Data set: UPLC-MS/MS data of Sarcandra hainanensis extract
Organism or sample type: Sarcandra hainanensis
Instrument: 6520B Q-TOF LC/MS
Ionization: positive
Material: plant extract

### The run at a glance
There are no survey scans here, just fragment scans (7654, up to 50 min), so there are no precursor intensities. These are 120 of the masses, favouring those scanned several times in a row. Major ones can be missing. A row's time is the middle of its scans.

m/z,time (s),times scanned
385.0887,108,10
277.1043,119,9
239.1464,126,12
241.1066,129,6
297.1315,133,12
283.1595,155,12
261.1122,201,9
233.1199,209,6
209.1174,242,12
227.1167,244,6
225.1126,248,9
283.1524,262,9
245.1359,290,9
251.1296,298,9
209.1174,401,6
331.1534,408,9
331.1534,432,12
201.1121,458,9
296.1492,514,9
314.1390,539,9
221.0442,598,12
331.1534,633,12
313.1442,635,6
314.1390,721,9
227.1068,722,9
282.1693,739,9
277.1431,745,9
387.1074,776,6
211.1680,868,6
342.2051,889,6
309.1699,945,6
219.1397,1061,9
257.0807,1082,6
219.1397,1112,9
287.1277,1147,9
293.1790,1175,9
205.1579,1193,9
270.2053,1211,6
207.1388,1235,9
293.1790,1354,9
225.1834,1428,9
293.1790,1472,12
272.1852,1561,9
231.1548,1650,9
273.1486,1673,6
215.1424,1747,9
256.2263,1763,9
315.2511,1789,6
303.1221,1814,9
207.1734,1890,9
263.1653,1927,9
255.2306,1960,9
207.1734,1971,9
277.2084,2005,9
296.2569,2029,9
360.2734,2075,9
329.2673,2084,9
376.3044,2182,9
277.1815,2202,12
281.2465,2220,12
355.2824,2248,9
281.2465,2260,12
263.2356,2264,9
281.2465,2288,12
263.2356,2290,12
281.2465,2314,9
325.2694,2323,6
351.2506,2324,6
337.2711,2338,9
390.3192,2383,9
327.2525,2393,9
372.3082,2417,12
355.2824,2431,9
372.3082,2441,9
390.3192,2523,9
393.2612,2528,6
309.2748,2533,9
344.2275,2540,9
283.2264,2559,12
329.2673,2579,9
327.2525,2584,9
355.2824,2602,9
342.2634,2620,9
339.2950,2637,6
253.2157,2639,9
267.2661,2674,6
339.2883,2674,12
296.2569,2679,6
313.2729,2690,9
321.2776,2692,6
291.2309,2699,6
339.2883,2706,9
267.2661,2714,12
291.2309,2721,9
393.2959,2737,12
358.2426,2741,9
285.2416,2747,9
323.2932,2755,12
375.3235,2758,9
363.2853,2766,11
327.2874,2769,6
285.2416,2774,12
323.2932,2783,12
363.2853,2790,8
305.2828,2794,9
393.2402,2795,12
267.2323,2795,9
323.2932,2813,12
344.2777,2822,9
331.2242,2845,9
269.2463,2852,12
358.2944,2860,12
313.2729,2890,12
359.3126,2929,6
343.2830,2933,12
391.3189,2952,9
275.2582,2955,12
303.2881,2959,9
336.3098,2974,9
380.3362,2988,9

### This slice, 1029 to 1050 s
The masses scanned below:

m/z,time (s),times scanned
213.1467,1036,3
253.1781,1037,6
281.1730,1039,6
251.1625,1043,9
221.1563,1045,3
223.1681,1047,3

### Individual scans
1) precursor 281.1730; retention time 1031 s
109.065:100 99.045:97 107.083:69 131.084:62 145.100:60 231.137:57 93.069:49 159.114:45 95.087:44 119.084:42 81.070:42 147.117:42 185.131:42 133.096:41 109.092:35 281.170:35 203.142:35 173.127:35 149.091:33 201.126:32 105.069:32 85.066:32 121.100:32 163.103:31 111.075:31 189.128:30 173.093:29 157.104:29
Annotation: Likely formula C16H24O4 ([M+H]+, ion C16H25O4+). Confidence 0.91.
Peak formulas, by exact mass: 81.070 C6H9+; 85.066 C5H9O+; 93.069 C7H9+; 105.069 C8H9+; 109.065 C7H9O+; 119.084 C9H11+; 147.117 C11H15+; 185.131 C14H17+; 189.128 C13H17O+ (loss of C3H8O3); 201.126 C14H17O+; 203.142 C14H19O+ (loss of C2H6O3); 231.137 C15H19O2+; 281.170 C16H25O4+ precursor

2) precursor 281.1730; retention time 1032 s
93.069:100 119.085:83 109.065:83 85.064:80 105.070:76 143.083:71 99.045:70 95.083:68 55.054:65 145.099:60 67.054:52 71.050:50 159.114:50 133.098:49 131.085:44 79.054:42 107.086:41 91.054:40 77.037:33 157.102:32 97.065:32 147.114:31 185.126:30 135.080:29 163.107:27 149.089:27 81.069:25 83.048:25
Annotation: Likely formula C16H24O4 ([M+H]+, ion C16H25O4+). Confidence 0.89.
Peak formulas, by exact mass: 55.054 C4H7+; 67.054 C5H7+; 71.050 C4H7O+; 77.037 C6H5+; 79.054 C6H7+; 81.069 C6H9+; 83.048 C5H7O+; 85.064 C5H9O+; 91.054 C7H7+; 93.069 C7H9+; 97.065 C6H9O+; 99.045 C5H7O2+; 105.070 C8H9+; 107.086 C8H11+; 109.065 C7H9O+; 119.085 C9H11+; 135.080 C9H11O+

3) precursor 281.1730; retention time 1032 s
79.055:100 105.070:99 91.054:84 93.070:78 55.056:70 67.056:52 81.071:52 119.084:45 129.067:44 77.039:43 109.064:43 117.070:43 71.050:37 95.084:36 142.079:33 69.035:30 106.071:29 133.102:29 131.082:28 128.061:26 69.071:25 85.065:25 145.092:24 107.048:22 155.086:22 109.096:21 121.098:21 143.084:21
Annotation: Likely formula C16H24O4 ([M+H]+, ion C16H25O4+). Confidence 0.80.
Ranked candidates for C16H24O4 [M+H]+: CC1CCCC=CC2CC(O)CC2C(O)C=CC(=O)O1 0.25; 5-dehydrofumagillol, COC1C(=O)CCC2(CO2)C1C1(C)OC1CC=C(C)C 0.04; other 0.71
Peak formulas, by exact mass: 69.071 C5H9+; 77.039 C6H5+; 79.055 C6H7+; 81.071 C6H9+; 85.065 C5H9O+; 91.054 C7H7+; 93.070 C7H9+; 95.084 C7H11+; 105.070 C8H9+; 107.048 C7H7O+; 109.064 C7H9O+; 117.070 C9H9+; 119.084 C9H11+; 143.084 C11H11+

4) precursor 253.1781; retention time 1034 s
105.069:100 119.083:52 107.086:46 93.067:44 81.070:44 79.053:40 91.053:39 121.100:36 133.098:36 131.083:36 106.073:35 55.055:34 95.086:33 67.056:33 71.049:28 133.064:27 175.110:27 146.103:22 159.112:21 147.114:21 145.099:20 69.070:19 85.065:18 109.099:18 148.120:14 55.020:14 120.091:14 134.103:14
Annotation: Likely formula C15H24O3 ([M+H]+, ion C15H25O3+). Confidence 0.91.
Peak formulas, by exact mass: 55.055 C4H7+; 69.070 C5H9+; 71.049 C4H7O+; 79.053 C6H7+; 81.070 C6H9+; 85.065 C5H9O+; 91.053 C7H7+; 95.086 C7H11+; 105.069 C8H9+; 107.086 C8H11+; 133.064 C9H9O+; 175.110 C12H15O+

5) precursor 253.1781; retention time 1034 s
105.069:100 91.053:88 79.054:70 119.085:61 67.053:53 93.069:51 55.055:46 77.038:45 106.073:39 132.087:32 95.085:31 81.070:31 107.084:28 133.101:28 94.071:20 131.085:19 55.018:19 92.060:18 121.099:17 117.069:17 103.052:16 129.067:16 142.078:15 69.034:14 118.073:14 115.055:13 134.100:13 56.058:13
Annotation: Likely formula C15H24O3 ([M+H]+, ion C15H25O3+). Confidence 0.90.
Peak formulas, by exact mass: 55.018 C3H3O+; 55.055 C4H7+; 67.053 C5H7+; 69.034 C4H5O+; 77.038 C6H5+; 79.054 C6H7+; 81.070 C6H9+; 91.053 C7H7+; 93.069 C7H9+; 95.085 C7H11+; 103.052 C8H7+; 105.069 C8H9+; 107.084 C8H11+; 115.055 C9H7+; 117.069 C9H9+; 119.085 C9H11+

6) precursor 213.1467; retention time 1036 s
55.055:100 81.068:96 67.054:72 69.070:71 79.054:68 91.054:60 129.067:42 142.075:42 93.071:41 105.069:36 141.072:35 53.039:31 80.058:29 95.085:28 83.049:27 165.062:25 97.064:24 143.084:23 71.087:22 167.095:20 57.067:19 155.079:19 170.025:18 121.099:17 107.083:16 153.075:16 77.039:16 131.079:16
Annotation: The ion is C12H21O3+. Confidence 0.99.
Peak formulas, by exact mass: 53.039 C4H5+; 55.055 C4H7+; 67.054 C5H7+; 69.070 C5H9+; 77.039 C6H5+; 79.054 C6H7+; 81.068 C6H9+; 83.049 C5H7O+; 91.054 C7H7+; 95.085 C7H11+; 97.064 C6H9O+; 105.069 C8H9+; 107.083 C8H11+; 143.084 C11H11+

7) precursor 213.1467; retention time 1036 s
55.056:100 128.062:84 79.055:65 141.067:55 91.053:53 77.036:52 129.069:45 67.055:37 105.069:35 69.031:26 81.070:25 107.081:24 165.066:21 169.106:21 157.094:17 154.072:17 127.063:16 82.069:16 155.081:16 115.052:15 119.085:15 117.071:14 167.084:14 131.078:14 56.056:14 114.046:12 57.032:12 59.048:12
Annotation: Ion formula probably C12H21O3+.

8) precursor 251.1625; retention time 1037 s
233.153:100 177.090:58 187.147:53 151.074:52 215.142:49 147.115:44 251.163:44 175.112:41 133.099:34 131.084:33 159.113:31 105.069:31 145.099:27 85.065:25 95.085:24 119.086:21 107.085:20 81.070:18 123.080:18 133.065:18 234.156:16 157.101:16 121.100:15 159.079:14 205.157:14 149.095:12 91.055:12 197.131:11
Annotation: Likely formula C15H22O3 ([M+H]+, ion C15H23O3+). Confidence 0.82.
Peak formulas, by exact mass: 81.070 C6H9+; 85.065 C5H9O+; 91.055 C7H7+; 95.085 C7H11+; 105.069 C8H9+; 107.085 C8H11+; 119.086 C9H11+; 123.080 C8H11O+; 133.065 C9H9O+; 147.115 C11H15+; 149.095 C10H13O+; 151.074 C9H11O2+; 157.101 C12H13+; 175.112 C12H15O+ (loss of C3H8O2); 177.090 C11H13O2+ (loss of C4H10O); 187.147 C14H19+ (loss of CH2O2 + H2O); 197.131 C15H17+ (loss of 3 H2O); 205.157 C14H21O+ (loss of CH2O2); 215.142 C15H19O+ (loss of 2 H2O); 233.153 C15H21O2+ (loss of H2O); 251.163 C15H23O3+ precursor

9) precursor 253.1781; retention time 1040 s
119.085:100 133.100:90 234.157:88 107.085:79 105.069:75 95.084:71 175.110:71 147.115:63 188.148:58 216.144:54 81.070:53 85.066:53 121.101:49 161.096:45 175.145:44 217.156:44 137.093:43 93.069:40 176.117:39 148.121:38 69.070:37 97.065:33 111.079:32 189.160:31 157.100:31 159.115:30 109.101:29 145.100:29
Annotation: The ion is C15H25O3+. Confidence 1.00.
Peak formulas, by exact mass: 69.070 C5H9+; 81.070 C6H9+; 85.066 C5H9O+; 93.069 C7H9+; 95.084 C7H11+; 97.065 C6H9O+; 105.069 C8H9+; 107.085 C8H11+; 109.101 C8H13+; 111.079 C7H11O+; 119.085 C9H11+; 147.115 C11H15+; 157.100 C12H13+; 159.115 C12H15+; 175.110 C12H15O+; 217.156 C15H21O+ (loss of 2 H2O)

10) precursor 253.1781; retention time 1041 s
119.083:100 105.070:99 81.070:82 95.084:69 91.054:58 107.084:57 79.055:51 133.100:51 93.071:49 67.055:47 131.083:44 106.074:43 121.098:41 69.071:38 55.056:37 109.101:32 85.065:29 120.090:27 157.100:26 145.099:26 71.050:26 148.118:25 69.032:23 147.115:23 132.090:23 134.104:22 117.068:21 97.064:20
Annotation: Likely formula C15H24O3 ([M+H]+, ion C15H25O3+). Confidence 0.92.
Peak formulas, by exact mass: 67.055 C5H7+; 69.032 C4H5O+; 69.071 C5H9+; 71.050 C4H7O+; 79.055 C6H7+; 81.070 C6H9+; 85.065 C5H9O+; 91.054 C7H7+; 93.071 C7H9+; 95.084 C7H11+; 97.064 C6H9O+; 105.070 C8H9+; 107.084 C8H11+; 109.101 C8H13+; 117.068 C9H9+; 147.115 C11H15+; 157.100 C12H13+

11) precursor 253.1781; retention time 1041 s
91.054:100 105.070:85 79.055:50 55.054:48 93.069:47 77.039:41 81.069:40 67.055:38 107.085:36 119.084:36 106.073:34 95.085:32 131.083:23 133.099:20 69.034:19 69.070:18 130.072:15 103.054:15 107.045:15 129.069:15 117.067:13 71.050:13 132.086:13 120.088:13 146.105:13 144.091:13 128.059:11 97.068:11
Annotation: Likely formula C15H24O3 ([M+H]+, ion C15H25O3+). Confidence 0.91.
Peak formulas, by exact mass: 55.054 C4H7+; 67.055 C5H7+; 69.034 C4H5O+; 69.070 C5H9+; 71.050 C4H7O+; 77.039 C6H5+; 79.055 C6H7+; 81.069 C6H9+; 91.054 C7H7+; 93.069 C7H9+; 95.085 C7H11+; 103.054 C8H7+; 105.070 C8H9+; 107.085 C8H11+; 119.084 C9H11+

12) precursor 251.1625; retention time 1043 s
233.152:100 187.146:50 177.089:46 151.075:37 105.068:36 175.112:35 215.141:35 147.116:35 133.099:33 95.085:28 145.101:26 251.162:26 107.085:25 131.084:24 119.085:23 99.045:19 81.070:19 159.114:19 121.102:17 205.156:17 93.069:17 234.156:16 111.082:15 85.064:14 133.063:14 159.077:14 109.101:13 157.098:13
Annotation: Likely formula C15H22O3 ([M+H]+, ion C15H23O3+). Confidence 0.82.
Peak formulas, by exact mass: 81.070 C6H9+; 85.064 C5H9O+; 93.069 C7H9+; 95.085 C7H11+; 99.045 C5H7O2+; 105.068 C8H9+; 107.085 C8H11+; 109.101 C8H13+; 119.085 C9H11+; 133.063 C9H9O+; 147.116 C11H15+; 151.075 C9H11O2+; 175.112 C12H15O+ (loss of C3H8O2); 177.089 C11H13O2+ (loss of C4H10O); 187.146 C14H19+ (loss of CH2O2 + H2O); 205.156 C14H21O+ (loss of CH2O2); 215.141 C15H19O+ (loss of 2 H2O); 233.152 C15H21O2+ (loss of H2O); 251.162 C15H23O3+ precursor

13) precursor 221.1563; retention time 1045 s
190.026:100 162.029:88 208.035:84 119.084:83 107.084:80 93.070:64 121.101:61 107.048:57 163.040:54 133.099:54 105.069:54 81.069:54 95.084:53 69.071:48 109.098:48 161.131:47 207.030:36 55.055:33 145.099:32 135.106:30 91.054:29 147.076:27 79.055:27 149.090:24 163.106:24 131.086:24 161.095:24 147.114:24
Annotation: By mass alone: 79.055 C6H7+, 55.055 C4H7+. Formula: undetermined. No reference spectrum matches.

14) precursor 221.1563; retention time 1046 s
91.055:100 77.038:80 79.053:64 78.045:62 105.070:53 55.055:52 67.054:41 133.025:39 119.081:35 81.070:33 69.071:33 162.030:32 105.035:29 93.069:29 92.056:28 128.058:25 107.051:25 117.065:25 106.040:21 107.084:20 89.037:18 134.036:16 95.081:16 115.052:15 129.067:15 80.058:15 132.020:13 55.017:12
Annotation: By mass alone: 69.071 C5H9+. Tentative formulas, best first: C11H25O2S+ 0.29. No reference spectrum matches.

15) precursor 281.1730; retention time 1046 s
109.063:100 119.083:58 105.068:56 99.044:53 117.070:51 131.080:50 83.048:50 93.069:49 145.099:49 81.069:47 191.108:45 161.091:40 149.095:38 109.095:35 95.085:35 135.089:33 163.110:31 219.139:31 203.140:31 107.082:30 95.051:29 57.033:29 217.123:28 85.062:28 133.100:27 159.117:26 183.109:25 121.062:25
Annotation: Likely formula C16H24O4 ([M+H]+, ion C16H25O4+). Confidence 0.90.
Ranked candidates for C16H24O4 [M+H]+: CC1CCCC=CC2CC(O)CC2C(O)C=CC(=O)O1 0.11; other 0.89
Peak formulas, by exact mass: 57.033 C3H5O+; 81.069 C6H9+; 83.048 C5H7O+; 93.069 C7H9+; 95.085 C7H11+; 99.044 C5H7O2+; 105.068 C8H9+; 109.063 C7H9O+; 117.070 C9H9+; 149.095 C10H13O+; 159.117 C12H15+; 163.110 C11H15O+

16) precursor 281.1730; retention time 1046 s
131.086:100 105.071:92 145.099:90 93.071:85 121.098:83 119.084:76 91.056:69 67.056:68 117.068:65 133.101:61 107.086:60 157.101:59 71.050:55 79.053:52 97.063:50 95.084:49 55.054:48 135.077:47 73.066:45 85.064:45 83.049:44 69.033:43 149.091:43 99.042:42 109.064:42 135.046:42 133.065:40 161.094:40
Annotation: Likely formula C16H24O4 ([M+H]+, ion C16H25O4+). Confidence 0.97.
Ranked candidates for C16H24O4 [M+H]+: CC1CCCC=CC2CC(O)CC2C(O)C=CC(=O)O1 0.48; C=C1C(OC)OC2OC3(C)CCC4C(C)CCC1C24O3 0.03; other 0.49
Peak formulas, by exact mass: 55.054 C4H7+; 69.033 C4H5O+; 71.050 C4H7O+; 73.066 C4H9O+; 79.053 C6H7+; 83.049 C5H7O+; 85.064 C5H9O+; 95.084 C7H11+; 97.063 C6H9O+; 105.071 C8H9+; 107.086 C8H11+; 109.064 C7H9O+; 119.084 C9H11+; 133.065 C9H9O+; 161.094 C11H13O+

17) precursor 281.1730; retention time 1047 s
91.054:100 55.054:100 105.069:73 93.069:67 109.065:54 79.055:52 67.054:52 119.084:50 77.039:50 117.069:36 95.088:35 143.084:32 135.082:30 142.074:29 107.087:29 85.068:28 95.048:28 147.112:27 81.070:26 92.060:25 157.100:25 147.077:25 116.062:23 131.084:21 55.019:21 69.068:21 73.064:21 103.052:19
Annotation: Likely formula C16H24O4 ([M+H]+, ion C16H25O4+). A better scan would help confirm this. Confidence 0.84.
Ranked candidates for C16H24O4 [M+H]+: CC1CCCC=CC2CC(O)CC2C(O)C=CC(=O)O1 0.10; other 0.90
Peak formulas, by exact mass: 55.054 C4H7+; 67.054 C5H7+; 69.068 C5H9+; 73.064 C4H9O+; 77.039 C6H5+; 79.055 C6H7+; 81.070 C6H9+; 91.054 C7H7+; 93.069 C7H9+; 95.048 C6H7O+; 105.069 C8H9+; 109.065 C7H9O+; 117.069 C9H9+; 119.084 C9H11+; 143.084 C11H11+

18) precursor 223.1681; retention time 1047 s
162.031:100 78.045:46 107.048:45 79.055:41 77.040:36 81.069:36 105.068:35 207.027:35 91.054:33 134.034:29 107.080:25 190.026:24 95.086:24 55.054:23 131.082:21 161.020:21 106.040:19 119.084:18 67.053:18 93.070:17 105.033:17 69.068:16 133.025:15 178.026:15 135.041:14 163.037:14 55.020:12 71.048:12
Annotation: Ion formula probably C14H23O2+. Confidence 0.84.
Ranked candidates for C14H22O2 [M+H]+: Rishitin, C=C(C)C1CCC2=C(C1)C(C)C(O)C(O)C2 0.27; 7-(3-oxobutyl)-2-propan-2-ylbicyclo[4.1.0]heptan-3-one, CC(=O)CCC1C2CCC(=O)C(C(C)C)C12 0.04; 4,12-dimethyl-13-oxabicyclo[10.1.0]tridec-8-en-6-one, CC1CCC2OC2(C)CCC=CCC(=O)C1 0.04; other 0.65
Peak formulas, by exact mass: 55.054 C4H7+; 67.053 C5H7+; 69.068 C5H9+; 71.048 C4H7O+; 77.040 C6H5+; 79.055 C6H7+; 81.069 C6H9+; 91.054 C7H7+; 93.070 C7H9+; 95.086 C7H11+; 105.033 C7H5O+; 105.068 C8H9+; 107.048 C7H7O+; 119.084 C9H11+

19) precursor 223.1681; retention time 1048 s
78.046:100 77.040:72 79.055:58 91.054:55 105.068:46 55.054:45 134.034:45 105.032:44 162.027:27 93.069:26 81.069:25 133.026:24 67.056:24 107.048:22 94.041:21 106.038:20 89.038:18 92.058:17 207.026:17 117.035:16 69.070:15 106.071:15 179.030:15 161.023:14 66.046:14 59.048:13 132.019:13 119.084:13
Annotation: The ion is C14H23O2+. Confidence 0.94.
Peak formulas, by exact mass: 55.054 C4H7+; 59.048 C3H7O+; 69.070 C5H9+; 77.040 C6H5+; 79.055 C6H7+; 81.069 C6H9+; 89.038 C7H5+; 91.054 C7H7+; 93.069 C7H9+; 105.032 C7H5O+; 105.068 C8H9+; 107.048 C7H7O+; 119.084 C9H11+

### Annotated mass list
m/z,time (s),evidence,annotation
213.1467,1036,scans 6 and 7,C12H21O3+
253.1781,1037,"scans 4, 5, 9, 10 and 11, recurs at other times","probably C15H24O3 [M+H]+ (perhaps background, or a peak's tail)"
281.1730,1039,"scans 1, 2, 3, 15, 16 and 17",probably C16H24O4 [M+H]+
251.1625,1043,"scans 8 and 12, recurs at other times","probably C15H22O3 [M+H]+ (perhaps background, or a peak's tail)"
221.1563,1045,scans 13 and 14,unassigned
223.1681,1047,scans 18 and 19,tentatively C14H23O2+